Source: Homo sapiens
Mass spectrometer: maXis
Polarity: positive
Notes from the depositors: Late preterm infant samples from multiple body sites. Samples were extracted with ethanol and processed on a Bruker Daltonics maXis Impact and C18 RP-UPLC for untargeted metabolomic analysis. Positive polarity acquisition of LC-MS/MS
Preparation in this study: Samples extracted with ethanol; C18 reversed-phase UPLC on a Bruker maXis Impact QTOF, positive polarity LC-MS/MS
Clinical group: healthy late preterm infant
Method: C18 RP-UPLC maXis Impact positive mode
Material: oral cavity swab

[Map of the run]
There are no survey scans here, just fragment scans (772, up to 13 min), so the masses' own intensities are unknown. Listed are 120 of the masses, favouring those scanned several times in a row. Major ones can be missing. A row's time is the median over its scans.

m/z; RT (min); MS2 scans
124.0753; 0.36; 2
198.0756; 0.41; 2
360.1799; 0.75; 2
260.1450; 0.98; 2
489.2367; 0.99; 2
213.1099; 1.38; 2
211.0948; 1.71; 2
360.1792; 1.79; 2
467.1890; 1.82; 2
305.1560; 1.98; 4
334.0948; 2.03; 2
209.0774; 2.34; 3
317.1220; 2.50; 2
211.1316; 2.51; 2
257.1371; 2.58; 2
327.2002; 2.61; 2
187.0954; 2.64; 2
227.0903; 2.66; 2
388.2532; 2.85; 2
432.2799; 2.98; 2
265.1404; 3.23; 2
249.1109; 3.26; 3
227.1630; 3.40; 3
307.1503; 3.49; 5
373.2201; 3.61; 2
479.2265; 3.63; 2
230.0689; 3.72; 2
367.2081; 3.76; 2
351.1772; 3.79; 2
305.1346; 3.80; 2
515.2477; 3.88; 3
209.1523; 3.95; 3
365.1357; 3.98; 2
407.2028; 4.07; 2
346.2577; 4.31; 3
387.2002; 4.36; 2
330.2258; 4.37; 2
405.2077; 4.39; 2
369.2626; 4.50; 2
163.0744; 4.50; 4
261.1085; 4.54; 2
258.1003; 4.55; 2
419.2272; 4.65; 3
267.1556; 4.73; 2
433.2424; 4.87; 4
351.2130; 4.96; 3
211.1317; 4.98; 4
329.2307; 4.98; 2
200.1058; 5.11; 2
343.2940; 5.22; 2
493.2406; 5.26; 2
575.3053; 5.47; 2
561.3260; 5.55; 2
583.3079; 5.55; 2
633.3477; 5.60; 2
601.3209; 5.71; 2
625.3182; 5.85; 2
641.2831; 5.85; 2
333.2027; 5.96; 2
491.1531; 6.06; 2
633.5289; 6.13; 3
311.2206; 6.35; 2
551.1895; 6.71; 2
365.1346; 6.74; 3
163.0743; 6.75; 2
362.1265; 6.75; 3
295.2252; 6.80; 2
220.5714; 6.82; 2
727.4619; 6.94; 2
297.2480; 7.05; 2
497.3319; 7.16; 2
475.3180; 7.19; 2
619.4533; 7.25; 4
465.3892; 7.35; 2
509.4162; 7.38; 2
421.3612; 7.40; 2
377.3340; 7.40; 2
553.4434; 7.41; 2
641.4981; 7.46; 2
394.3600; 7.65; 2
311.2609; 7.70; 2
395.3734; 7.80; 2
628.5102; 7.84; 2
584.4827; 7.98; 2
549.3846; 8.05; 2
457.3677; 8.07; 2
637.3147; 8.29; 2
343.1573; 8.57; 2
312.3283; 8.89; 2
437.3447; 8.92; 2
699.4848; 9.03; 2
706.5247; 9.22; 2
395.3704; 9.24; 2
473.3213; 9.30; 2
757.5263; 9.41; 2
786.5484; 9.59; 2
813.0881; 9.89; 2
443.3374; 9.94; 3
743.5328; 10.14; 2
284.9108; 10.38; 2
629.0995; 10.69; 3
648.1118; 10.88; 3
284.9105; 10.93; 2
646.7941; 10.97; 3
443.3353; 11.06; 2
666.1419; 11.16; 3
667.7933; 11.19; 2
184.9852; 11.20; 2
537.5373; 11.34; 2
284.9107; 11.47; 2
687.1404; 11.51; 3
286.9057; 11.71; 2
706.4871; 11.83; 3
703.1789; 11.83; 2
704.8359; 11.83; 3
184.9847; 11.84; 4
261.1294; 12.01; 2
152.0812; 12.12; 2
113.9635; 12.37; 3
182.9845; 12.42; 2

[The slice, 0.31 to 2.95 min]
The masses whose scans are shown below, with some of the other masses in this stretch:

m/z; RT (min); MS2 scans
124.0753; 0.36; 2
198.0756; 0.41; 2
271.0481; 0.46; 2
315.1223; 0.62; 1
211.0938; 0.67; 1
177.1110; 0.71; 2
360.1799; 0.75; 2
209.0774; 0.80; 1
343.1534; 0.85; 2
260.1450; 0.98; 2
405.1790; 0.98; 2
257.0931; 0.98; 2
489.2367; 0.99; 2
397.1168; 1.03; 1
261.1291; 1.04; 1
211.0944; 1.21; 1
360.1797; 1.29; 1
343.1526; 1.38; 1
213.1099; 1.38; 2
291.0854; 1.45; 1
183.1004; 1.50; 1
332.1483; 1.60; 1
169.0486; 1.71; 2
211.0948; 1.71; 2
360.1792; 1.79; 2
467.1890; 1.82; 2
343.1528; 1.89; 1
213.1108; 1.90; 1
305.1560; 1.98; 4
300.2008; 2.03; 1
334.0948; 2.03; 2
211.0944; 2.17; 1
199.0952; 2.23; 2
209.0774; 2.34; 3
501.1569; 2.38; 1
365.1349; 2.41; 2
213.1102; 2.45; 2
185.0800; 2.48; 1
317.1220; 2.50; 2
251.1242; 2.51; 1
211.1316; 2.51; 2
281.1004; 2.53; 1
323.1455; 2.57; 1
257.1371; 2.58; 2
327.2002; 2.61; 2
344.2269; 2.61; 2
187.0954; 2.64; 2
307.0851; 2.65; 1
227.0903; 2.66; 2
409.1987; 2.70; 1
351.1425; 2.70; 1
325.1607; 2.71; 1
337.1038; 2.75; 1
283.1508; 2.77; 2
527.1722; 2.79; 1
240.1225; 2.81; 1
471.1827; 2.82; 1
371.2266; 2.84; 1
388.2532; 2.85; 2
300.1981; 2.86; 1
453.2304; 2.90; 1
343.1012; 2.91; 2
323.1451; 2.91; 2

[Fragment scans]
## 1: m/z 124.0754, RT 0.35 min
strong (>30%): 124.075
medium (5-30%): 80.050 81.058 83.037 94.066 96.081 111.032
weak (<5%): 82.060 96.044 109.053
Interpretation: Likely formula C7H9NO ([M+H]+, ion C7H10NO+). Likely class: Pyridines and derivatives.
Peak formulas, by exact mass: 80.050 = C5H6N+; 94.066 = C6H8N+; 96.044 = C5H6NO+; 96.081 = C6H10N+; 124.075 = C7H10NO+ precursor

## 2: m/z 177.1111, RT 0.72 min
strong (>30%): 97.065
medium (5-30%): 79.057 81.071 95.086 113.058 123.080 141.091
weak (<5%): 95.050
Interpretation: Likely formula C8H16O4 ([M+H]+, ion C8H17O4+).
Structure candidates for C8H16O4 [M+H]+, most likely first: CC(O)C1(O)CCC(O)OC1C (in silico) (0.14); 2,4,6-trimethyloxane-3,4,5-triol, CC1OC(C)C(O)C(C)(O)C1O (0.10); something else (0.76)
Peak formulas, by exact mass: 81.071 = C6H9+; 95.050 = C6H7O+; 95.086 = C7H11+; 97.065 = C6H9O+; 113.058 = C6H9O2+; 123.080 = C8H11O+; 141.091 = C8H13O2+

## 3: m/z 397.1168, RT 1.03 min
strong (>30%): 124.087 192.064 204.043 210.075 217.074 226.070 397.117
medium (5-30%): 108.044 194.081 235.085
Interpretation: Formula candidates: C17H22N2O7P+, score 0.37; C24H17N2O4+, score 0.10; C18H22ClN2O6+, score 0.10.

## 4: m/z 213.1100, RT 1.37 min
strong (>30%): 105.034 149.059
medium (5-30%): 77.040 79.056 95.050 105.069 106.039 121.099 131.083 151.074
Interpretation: Likely formula C11H16O4 ([M+H]+, ion C11H17O4+).
Peak formulas, by exact mass: 77.040 = C6H5+; 95.050 = C6H7O+; 105.034 = C7H5O+; 105.069 = C8H9+; 121.099 = C9H13+; 149.059 = C9H9O2+; 151.074 = C9H11O2+

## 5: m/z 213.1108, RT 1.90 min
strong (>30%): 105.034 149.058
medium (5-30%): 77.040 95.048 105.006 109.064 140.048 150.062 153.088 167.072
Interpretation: Formula candidates: C11H17O4+, score 0.28.

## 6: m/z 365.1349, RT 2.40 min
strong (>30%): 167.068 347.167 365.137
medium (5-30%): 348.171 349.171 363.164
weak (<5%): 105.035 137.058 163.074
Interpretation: Ion formula probably C20H22NaO5+. This ion alone may not settle the call.

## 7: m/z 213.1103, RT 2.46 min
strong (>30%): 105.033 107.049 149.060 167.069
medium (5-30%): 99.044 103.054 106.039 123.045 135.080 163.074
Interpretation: Likely formula C11H16O4 ([M+H]+, ion C11H17O4+).
Structure candidates for C11H16O4 [M+H]+, most likely first: 4-(3-hydroxypropyl)-2,6-dimethoxyphenol, COc1cc(CCCO)cc(OC)c1O (0.10); 2-[2-hydroxyethoxy(phenyl)methoxy]ethanol, OCCOC(OCCO)c1ccccc1 (0.04); something else (0.86)
Peak formulas, by exact mass: 99.044 = C5H7O2+; 103.054 = C8H7+; 105.033 = C7H5O+; 107.049 = C7H7O+; 123.045 = C7H7O2+; 135.080 = C9H11O+; 149.060 = C9H9O2+; 163.074 = C10H11O2+; 167.069 = C9H11O3+

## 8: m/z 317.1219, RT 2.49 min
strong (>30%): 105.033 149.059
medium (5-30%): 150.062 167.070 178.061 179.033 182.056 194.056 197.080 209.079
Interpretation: Ion formula probably C14H21O8+. This spectrum alone may not be enough to confirm it.
Peak formulas, by exact mass: 105.033 = C7H5O+; 149.059 = C9H9O2+; 167.070 = C9H11O3+; 197.080 = C10H13O4+; 209.079 = C11H13O4+

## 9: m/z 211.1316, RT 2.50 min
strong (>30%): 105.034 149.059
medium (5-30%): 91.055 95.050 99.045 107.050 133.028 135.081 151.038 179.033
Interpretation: Likely formula C12H18O3 ([M+H]+, ion C12H19O3+). This scan alone may not settle the call.
Peak formulas, by exact mass: 91.055 = C7H7+; 95.050 = C6H7O+; 99.045 = C5H7O2+; 105.034 = C7H5O+; 107.050 = C7H7O+; 135.081 = C9H11O+; 149.059 = C9H9O2+

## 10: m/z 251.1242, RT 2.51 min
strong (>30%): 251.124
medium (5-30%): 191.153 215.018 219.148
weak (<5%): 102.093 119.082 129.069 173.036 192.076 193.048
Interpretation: Ion formula probably C12H20NaO4+. This scan alone may not settle the call.

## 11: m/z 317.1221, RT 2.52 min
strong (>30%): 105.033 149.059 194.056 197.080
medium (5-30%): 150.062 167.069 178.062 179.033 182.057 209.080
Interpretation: Tentatively Diethylene glycol dibenzoate, O=C(OCCOCCOC(=O)c1ccccc1)c1ccccc1 (C18H18O5, [M+H]+). What was isolated is the M+2 isotope of that ion.

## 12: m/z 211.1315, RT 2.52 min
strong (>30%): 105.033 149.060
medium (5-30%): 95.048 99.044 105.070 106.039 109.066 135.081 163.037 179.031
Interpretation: Ion formula probably C12H19O3+. This scan alone may not settle the call.
Peak formulas, by exact mass: 95.048 = C6H7O+; 99.044 = C5H7O2+; 105.033 = C7H5O+; 105.070 = C8H9+; 109.066 = C7H9O+; 135.081 = C9H11O+; 149.060 = C9H9O2+

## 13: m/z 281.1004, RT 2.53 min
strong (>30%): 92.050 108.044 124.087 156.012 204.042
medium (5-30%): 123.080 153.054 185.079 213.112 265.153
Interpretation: No annotation.

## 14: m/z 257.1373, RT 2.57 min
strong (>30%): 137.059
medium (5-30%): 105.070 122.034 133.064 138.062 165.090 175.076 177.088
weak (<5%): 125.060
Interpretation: Tentatively 2-[4-(3-Hydroxypropyl)-2-methoxyphenoxy]-1,3-propanediol, COc1cc(CCCO)ccc1OC(CO)CO (C13H20O5, [M+H]+).
Structure candidates for C13H20O5 [M+H]+, most likely first: 2-[4-(3-Hydroxypropyl)-2-methoxyphenoxy]-1,3-propanediol, COc1cc(CCCO)ccc1OC(CO)CO (0.61); something else (0.39)
Peak formulas, by exact mass: 105.070 = C8H9+; 125.060 = C7H9O2+; 133.064 = C9H9O+; 137.059 = C8H9O2+; 165.090 = C10H13O2+; 175.076 = C11H11O2+; 177.088 = C11H13O2+

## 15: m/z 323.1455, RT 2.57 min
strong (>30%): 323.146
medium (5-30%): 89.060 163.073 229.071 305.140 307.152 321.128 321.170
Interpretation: Ion formula probably C15H24NaO6+. This ion alone may not settle the call.

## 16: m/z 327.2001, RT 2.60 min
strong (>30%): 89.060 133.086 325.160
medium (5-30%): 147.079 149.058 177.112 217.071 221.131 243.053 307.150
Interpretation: Likely formula C15H26N4O4 ([M+H]+, ion C15H27N4O4+). This scan alone may not settle the call.
Structure candidates for C15H26N4O4 [M+H]+, most likely first: CC=C(N)C(=O)N1CCCC1C(=O)NC(CCCCN)C(=O)O (in silico) (0.11); something else (0.89)
Peak formulas, by exact mass: 147.079 = C10H11O+; 149.058 = C9H9O2+

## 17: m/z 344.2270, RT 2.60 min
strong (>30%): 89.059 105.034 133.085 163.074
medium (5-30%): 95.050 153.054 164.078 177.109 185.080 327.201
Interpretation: Comes out with scan 16, and the two masses fit one molecule, C15H26N4O4, as [M+H]+ there and [M+NH4]+ here. Going by this scan only: [M+NH4]+ of C14H30O8, probably heptaethylene glycol, OCCOCCOCCOCCOCCOCCOCCO. Likely class: Organooxygen compounds.
Structure candidates for C14H30O8 [M+NH4]+, most likely first: heptaethylene glycol, OCCOCCOCCOCCOCCOCCOCCO (0.87); something else (0.13)
Peak formulas, by exact mass: 89.059 = C4H9O2+ from *CCOCCO; 95.050 = C6H7O+; 105.034 = C7H5O+; 133.085 = C6H13O3+ from *CCOCCOCCO; 153.054 = C8H9O3+; 163.074 = C10H11O2+; 185.080 = C9H13O4+; 327.201 = C14H31O8+

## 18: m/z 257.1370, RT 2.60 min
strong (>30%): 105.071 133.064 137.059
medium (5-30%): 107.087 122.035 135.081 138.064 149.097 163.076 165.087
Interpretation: Likely formula C13H20O5 ([M+H]+, ion C13H21O5+).
Structure candidates for C13H20O5 [M+H]+, most likely first: 2-[4-(3-Hydroxypropyl)-2-methoxyphenoxy]-1,3-propanediol, COc1cc(CCCO)ccc1OC(CO)CO (0.50); something else (0.50)
Peak formulas, by exact mass: 105.071 = C8H9+; 133.064 = C9H9O+; 135.081 = C9H11O+; 137.059 = C8H9O2+; 163.076 = C10H11O2+

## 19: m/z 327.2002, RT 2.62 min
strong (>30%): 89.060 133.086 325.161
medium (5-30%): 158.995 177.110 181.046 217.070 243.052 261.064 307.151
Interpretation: Comes out with scan 17, and together they fit one molecule, C14H30O8, as [M+NH4]+ there and [M+H]+ here. Without that clue: Likely formula C15H26N4O4 ([M+H]+, ion C15H27N4O4+). This scan alone may not settle the call.
Structure candidates for C15H26N4O4 [M+H]+, most likely first: CC=C(N)C(=O)N1CCCC1C(=O)NC(CCCCN)C(=O)O (in silico) (0.11); something else (0.89)

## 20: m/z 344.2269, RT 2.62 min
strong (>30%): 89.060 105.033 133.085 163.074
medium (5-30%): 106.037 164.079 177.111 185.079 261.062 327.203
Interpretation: Comes out with scan 16, and together they fit one molecule, C15H26N4O4, as [M+H]+ there and [M+NH4]+ here. From this scan alone: [M+NH4]+ of C14H30O8, probably heptaethylene glycol, OCCOCCOCCOCCOCCOCCOCCO.
Structure candidates for C14H30O8 [M+NH4]+, most likely first: heptaethylene glycol, OCCOCCOCCOCCOCCOCCOCCO (0.88); something else (0.12)
Peak formulas, by exact mass: 89.060 = C4H9O2+ from *CCOCCO; 105.033 = C7H5O+; 133.085 = C6H13O3+ from *CCOCCOCCO; 163.074 = C10H11O2+; 177.111 = C8H17O4+ from *CCOCCOCCOCCO; 185.079 = C9H13O4+; 327.203 = C14H31O8+

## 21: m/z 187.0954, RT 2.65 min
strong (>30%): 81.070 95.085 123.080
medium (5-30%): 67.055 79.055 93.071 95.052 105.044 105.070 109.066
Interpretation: Likely formula C9H14O4 ([M+H]+, ion C9H15O4+).
Peak formulas, by exact mass: 67.055 = C5H7+; 79.055 = C6H7+; 81.070 = C6H9+; 93.071 = C7H9+; 95.085 = C7H11+; 105.070 = C8H9+; 109.066 = C7H9O+; 123.080 = C8H11O+

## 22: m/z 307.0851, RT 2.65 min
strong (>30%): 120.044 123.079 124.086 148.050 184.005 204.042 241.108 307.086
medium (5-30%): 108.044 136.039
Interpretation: [M+H]+ of C13H14N4O3S, probably Cc1cc(C)nc(NS(=O)(=O)c2ccc(NC=O)cc2)n1. Likely class: Benzene and substituted derivatives.
Structure candidates for C13H14N4O3S [M+H]+, most likely first: Cc1cc(C)nc(NS(=O)(=O)c2ccc(NC=O)cc2)n1 (0.72); something else (0.28)
Peak formulas, by exact mass: 108.044 = C6H6NO+; 120.044 = C7H6NO+ from *c1ccc(NC=O)cc1; 123.079 = C8H11O+; 124.086 = C6H10N3+ from *Nc1nc(C)cc(C)n1; 136.039 = C7H6NO2+; 148.050 = C7H6N3O+; 184.005 = C7H6NO3S+ from *S(=O)(=O)c1ccc(NC=O)cc1; 204.042 = C6H10N3O3S+; 241.108 = C13H13N4O+; 307.086 = C13H15N4O3S+ precursor

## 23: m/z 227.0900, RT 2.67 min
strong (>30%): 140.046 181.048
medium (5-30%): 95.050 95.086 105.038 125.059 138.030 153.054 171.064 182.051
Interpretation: Ion formula probably C11H15O5+.
Peak formulas, by exact mass: 95.050 = C6H7O+; 95.086 = C7H11+; 125.059 = C7H9O2+; 153.054 = C8H9O3+; 171.064 = C8H11O4+; 181.048 = C9H9O4+

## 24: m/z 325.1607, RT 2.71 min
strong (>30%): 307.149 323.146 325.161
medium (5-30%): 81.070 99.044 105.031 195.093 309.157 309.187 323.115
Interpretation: Formula candidates: C12H25N2O8+, score 0.61. If right, neutral C12H24N2O8, [M+H]+. Assuming C12H25N2O8+: fragment formulas: 307.149 C12H23N2O7+, 105.031 C7H5O+, 99.044 C5H7O2+, 81.070 C6H9+. Losses from the precursor: H2O to 307.149.

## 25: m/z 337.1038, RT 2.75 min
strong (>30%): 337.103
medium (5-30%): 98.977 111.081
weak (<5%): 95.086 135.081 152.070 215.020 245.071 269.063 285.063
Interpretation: Ion formula probably C18H18NaO5+. This scan alone may not settle the call.

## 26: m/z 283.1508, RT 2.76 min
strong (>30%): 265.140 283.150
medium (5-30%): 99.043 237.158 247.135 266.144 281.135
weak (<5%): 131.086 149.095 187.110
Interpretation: Ion formula probably C15H23O5+. This scan alone may not settle the call.
Peak formulas, by exact mass: 99.043 = C5H7O2+; 131.086 = C10H11+; 149.095 = C10H13O+; 187.110 = C13H15O+; 265.140 = C15H21O4+; 283.150 = C15H23O5+ precursor

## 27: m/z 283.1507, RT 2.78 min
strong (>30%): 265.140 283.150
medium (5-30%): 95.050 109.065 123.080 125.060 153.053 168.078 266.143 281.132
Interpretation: Formula candidates: C10H23N2O7+, score 0.25; C13H24NaO5+, score 0.09. Losses from the precursor: H2O to 265.140.

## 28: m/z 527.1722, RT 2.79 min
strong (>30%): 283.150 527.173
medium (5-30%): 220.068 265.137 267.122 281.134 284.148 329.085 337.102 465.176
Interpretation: Likely formula C22H32O13 ([M+Na]+, ion C22H32NaO13+).
Structure candidates for C22H32O13 [M+Na]+, most likely first: COc1cc(CC(O)CO)ccc1OC1OC(COC(=O)CC(C)(O)CC(=O)O)C(O)C(O)C1O (in silico) (0.16); something else (0.84)
Peak formulas, by exact mass: 265.137 = C13H22NaO4+; 267.122 = C14H19O5+; 337.102 = C20H17O5+; 465.176 = C21H30NaO10+; 527.173 = C22H32NaO13+ precursor

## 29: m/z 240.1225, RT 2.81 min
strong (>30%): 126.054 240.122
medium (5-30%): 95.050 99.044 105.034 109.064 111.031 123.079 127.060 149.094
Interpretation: Ion formula probably C12H18NO4+.
Peak formulas, by exact mass: 95.050 = C6H7O+; 99.044 = C5H7O2+; 105.034 = C7H5O+; 109.064 = C7H9O+; 123.079 = C8H11O+; 126.054 = C6H8NO2+; 149.094 = C10H13O+; 240.122 = C12H18NO4+ precursor

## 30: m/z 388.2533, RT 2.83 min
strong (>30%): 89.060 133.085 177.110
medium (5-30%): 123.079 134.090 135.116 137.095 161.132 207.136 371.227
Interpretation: [M+NH4]+ of C16H34O9, probably Octaethylene glycol, OCCOCCOCCOCCOCCOCCOCCOCCO. Likely class: Organooxygen compounds.
Structure candidates for C16H34O9 [M+NH4]+, most likely first: Octaethylene glycol, OCCOCCOCCOCCOCCOCCOCCOCCO (0.85); something else (0.15)
Peak formulas, by exact mass: 89.060 = C4H9O2+ from *CCOCCO; 123.079 = C8H11O+; 133.085 = C6H13O3+ from *CCOCCOCCO; 135.116 = C10H15+; 137.095 = C9H13O+; 161.132 = C12H17+; 177.110 = C8H17O4+ from *CCOCCOCCOCCO; 207.136 = C13H19O2+; 371.227 = C16H35O9+

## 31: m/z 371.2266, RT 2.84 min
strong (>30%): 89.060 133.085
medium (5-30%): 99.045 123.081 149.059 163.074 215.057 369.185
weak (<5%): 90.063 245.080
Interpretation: Comes out with scan 30, and together they fit one molecule, C16H34O9, as [M+NH4]+ there and [M+H]+ here. [M+H]+ of C16H34O9, probably Octaethylene glycol, OCCOCCOCCOCCOCCOCCOCCOCCO. Likely class: Organooxygen compounds.
Structure candidates for C16H34O9 [M+H]+, most likely first: Octaethylene glycol, OCCOCCOCCOCCOCCOCCOCCOCCO (0.87); something else (0.13)
Peak formulas, by exact mass: 89.060 = C4H9O2+ from *CCOCCO; 99.045 = C5H7O2+; 123.081 = C8H11O+; 133.085 = C6H13O3+ from *CCOCCOCCO; 149.059 = C9H9O2+; 163.074 = C10H11O2+

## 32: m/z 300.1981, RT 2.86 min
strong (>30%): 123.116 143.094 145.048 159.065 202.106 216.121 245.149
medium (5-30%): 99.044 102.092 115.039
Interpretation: No confident match or formula.

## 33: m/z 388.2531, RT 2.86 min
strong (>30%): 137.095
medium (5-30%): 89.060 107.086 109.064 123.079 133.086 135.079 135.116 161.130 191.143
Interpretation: [M+NH4]+ of C16H34O9, probably Octaethylene glycol, OCCOCCOCCOCCOCCOCCOCCOCCO. Likely class: Organooxygen compounds. This scan alone may not settle the call.
Structure candidates for C16H34O9 [M+NH4]+, most likely first: Octaethylene glycol, OCCOCCOCCOCCOCCOCCOCCOCCO (0.82); something else (0.18)
Peak formulas, by exact mass: 89.060 = C4H9O2+ from *CCOCCO; 107.086 = C8H11+; 109.064 = C7H9O+; 123.079 = C8H11O+; 133.086 = C6H13O3+ from *CCOCCOCCO; 135.079 = C9H11O+; 135.116 = C10H15+; 137.095 = C9H13O+; 191.143 = C13H19O+

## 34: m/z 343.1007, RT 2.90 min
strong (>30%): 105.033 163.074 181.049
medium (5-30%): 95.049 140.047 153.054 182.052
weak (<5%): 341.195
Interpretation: Tentatively COc1cc(C(=O)OCC2OC(O)C(O)C(O)C2O)cc(OC)c1O or a related isomer (C15H20O10, [M+H-H2O]+).
Structure candidates for C15H20O10 [M+H-H2O]+, most likely first: COc1cc(C(=O)OCC2OC(O)C(O)C(O)C2O)cc(OC)c1O (0.42); Benzoic acid + 1O, 2MeO, O-Hex, COc1cc(C(=O)OC2OC(CO)C(O)C(O)C2O)cc(OC)c1O (0.08); COc1cc(C(=O)OC2C(O)OC(CO)C(O)C2O)cc(OC)c1O (0.03); COc1cc(C(=O)OC2C(O)C(O)OC(CO)C2O)cc(OC)c1O (in silico) (0.03); something else (0.44)
Peak formulas, by exact mass: 95.049 = C6H7O+; 105.033 = C7H5O+; 153.054 = C8H9O3+; 163.074 = C10H11O2+; 181.049 = C9H9O4+

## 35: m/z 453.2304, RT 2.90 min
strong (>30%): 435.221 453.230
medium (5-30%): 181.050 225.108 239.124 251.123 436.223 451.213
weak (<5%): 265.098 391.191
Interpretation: Likely formula C19H34N4O7 ([M+Na]+, ion C19H34N4NaO7+). This ion alone may not settle the call.
Peak formulas, by exact mass: 265.098 = C7H18N2NaO7+; 435.221 = C19H32N4NaO6+; 453.230 = C19H34N4NaO7+ precursor

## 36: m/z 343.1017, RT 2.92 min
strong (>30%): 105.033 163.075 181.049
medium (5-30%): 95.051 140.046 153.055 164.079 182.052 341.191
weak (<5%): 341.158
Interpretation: Tentatively COc1cc(C(=O)OCC2OC(O)C(O)C(O)C2O)cc(OC)c1O or a related isomer (C15H20O10, [M+H-H2O]+).
Structure candidates for C15H20O10 [M+H-H2O]+, most likely first: COc1cc(C(=O)OCC2OC(O)C(O)C(O)C2O)cc(OC)c1O (0.30); Benzoic acid + 1O, 2MeO, O-Hex, COc1cc(C(=O)OC2OC(CO)C(O)C(O)C2O)cc(OC)c1O (0.08); COc1cc(C(=O)OC2C(O)OC(CO)C(O)C2O)cc(OC)c1O (0.05); COc1cc(C(=O)OC2C(O)C(O)OC(CO)C2O)cc(OC)c1O (in silico) (0.04); something else (0.53)
Peak formulas, by exact mass: 105.033 = C7H5O+; 153.055 = C8H9O3+; 163.075 = C10H11O2+; 181.049 = C9H9O4+

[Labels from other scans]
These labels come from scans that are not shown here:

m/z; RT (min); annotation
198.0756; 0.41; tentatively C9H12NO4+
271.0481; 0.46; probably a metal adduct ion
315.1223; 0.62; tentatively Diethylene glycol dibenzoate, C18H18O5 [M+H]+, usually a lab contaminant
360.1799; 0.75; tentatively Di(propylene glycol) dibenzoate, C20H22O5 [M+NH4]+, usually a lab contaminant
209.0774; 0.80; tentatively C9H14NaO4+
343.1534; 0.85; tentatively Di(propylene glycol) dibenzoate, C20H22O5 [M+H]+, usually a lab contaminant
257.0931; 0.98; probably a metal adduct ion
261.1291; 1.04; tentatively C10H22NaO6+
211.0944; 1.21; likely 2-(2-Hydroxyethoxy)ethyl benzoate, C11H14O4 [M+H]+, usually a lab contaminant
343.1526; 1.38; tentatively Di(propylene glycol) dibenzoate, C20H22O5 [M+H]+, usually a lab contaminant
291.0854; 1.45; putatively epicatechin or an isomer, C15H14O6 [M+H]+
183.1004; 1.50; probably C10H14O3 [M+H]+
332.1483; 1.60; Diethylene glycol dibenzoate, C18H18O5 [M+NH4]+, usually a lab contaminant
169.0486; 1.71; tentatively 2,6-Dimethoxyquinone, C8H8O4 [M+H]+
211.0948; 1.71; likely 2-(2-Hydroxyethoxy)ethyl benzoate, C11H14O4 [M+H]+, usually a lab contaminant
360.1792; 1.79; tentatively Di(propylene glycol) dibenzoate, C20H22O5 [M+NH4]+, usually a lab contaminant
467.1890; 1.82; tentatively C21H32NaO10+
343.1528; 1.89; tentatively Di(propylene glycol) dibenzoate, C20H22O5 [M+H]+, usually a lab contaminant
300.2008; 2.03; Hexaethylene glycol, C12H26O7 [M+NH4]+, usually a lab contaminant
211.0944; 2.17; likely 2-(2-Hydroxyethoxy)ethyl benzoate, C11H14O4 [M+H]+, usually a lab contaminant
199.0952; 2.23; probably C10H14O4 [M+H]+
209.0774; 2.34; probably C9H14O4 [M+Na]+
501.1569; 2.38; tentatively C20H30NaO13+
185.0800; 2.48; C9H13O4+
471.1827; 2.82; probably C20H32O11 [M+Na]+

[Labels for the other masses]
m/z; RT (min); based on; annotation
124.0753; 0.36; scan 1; probably C7H9NO [M+H]+
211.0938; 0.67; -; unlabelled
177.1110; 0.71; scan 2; probably C8H16O4 [M+H]+
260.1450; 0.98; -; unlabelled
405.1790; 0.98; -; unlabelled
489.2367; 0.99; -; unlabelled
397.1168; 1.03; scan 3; unlabelled
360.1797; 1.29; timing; probably [M+NH4]+ of the molecule that gives 343.1526 (tentatively Di(propylene glycol) dibenzoate), usually a lab contaminant
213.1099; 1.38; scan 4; probably C11H16O4 [M+H]+
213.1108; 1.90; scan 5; unlabelled
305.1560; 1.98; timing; probably [M+Na]+ of the molecule that gives 300.2008 (Hexaethylene glycol), usually a lab contaminant
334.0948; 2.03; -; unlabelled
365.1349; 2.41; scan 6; tentatively C20H22NaO5+
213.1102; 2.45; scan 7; probably C11H16O4 [M+H]+
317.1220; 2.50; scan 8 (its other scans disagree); tentatively C14H21O8+
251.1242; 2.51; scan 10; tentatively C12H20NaO4+
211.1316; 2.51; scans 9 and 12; probably C12H18O3 [M+H]+
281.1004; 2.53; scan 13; unlabelled
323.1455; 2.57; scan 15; tentatively C15H24NaO6+
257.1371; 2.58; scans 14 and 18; tentatively 2-[4-(3-Hydroxypropyl)-2-methoxyphenoxy]-1,3-propanediol, C13H20O5 [M+H]+
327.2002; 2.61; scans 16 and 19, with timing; probably C15H26N4O4 [M+H]+, though it may just be [M+H]+ of the molecule that gives 344.2269 (likely heptaethylene glycol), usually a lab contaminant
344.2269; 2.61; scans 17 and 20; likely heptaethylene glycol, C14H30O8 [M+NH4]+, usually a lab contaminant
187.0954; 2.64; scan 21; probably C9H14O4 [M+H]+
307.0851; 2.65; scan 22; likely Cc1cc(C)nc(NS(=O)(=O)c2ccc(NC=O)cc2)n1, C13H14N4O3S [M+H]+
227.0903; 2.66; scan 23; tentatively C11H15O5+
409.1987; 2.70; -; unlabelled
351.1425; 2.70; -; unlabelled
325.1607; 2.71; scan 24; unlabelled
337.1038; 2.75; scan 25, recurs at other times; tentatively C18H18NaO5+ (perhaps background, or a peak's tail)
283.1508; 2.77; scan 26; tentatively C15H23O5+
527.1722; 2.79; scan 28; probably C22H32O13 [M+Na]+
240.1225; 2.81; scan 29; tentatively C12H18NO4+
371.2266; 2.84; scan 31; likely Octaethylene glycol, C16H34O9 [M+H]+, usually a lab contaminant
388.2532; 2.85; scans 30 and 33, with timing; probably [M+NH4]+ of the molecule that gives 371.2266 (likely Octaethylene glycol), usually a lab contaminant
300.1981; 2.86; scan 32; unlabelled
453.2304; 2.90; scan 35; probably C19H34N4O7 [M+Na]+
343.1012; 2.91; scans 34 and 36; tentatively COc1cc(C(=O)OCC2OC(O)C(O)C(O)C2O)cc(OC)c1O or an isomer, C15H20O10 [M+H-H2O]+
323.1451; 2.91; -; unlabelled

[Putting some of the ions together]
- At 1.38 min, 2 masses probably come from one molecule, tentatively Di(propylene glycol) dibenzoate (C20H22O5), usually a lab contaminant: 343.1526 [M+H]+ and 360.1797 [M+NH4]+.
- At 2.03 min, 2 masses probably come from one molecule, Hexaethylene glycol (C12H26O7), usually a lab contaminant: 300.2008 [M+NH4]+ and 305.1560 [M+Na]+.
- At 2.84 min, 2 masses probably come from one molecule, likely Octaethylene glycol (C16H34O9), usually a lab contaminant: 371.2266 [M+H]+ and 388.2532 [M+NH4]+.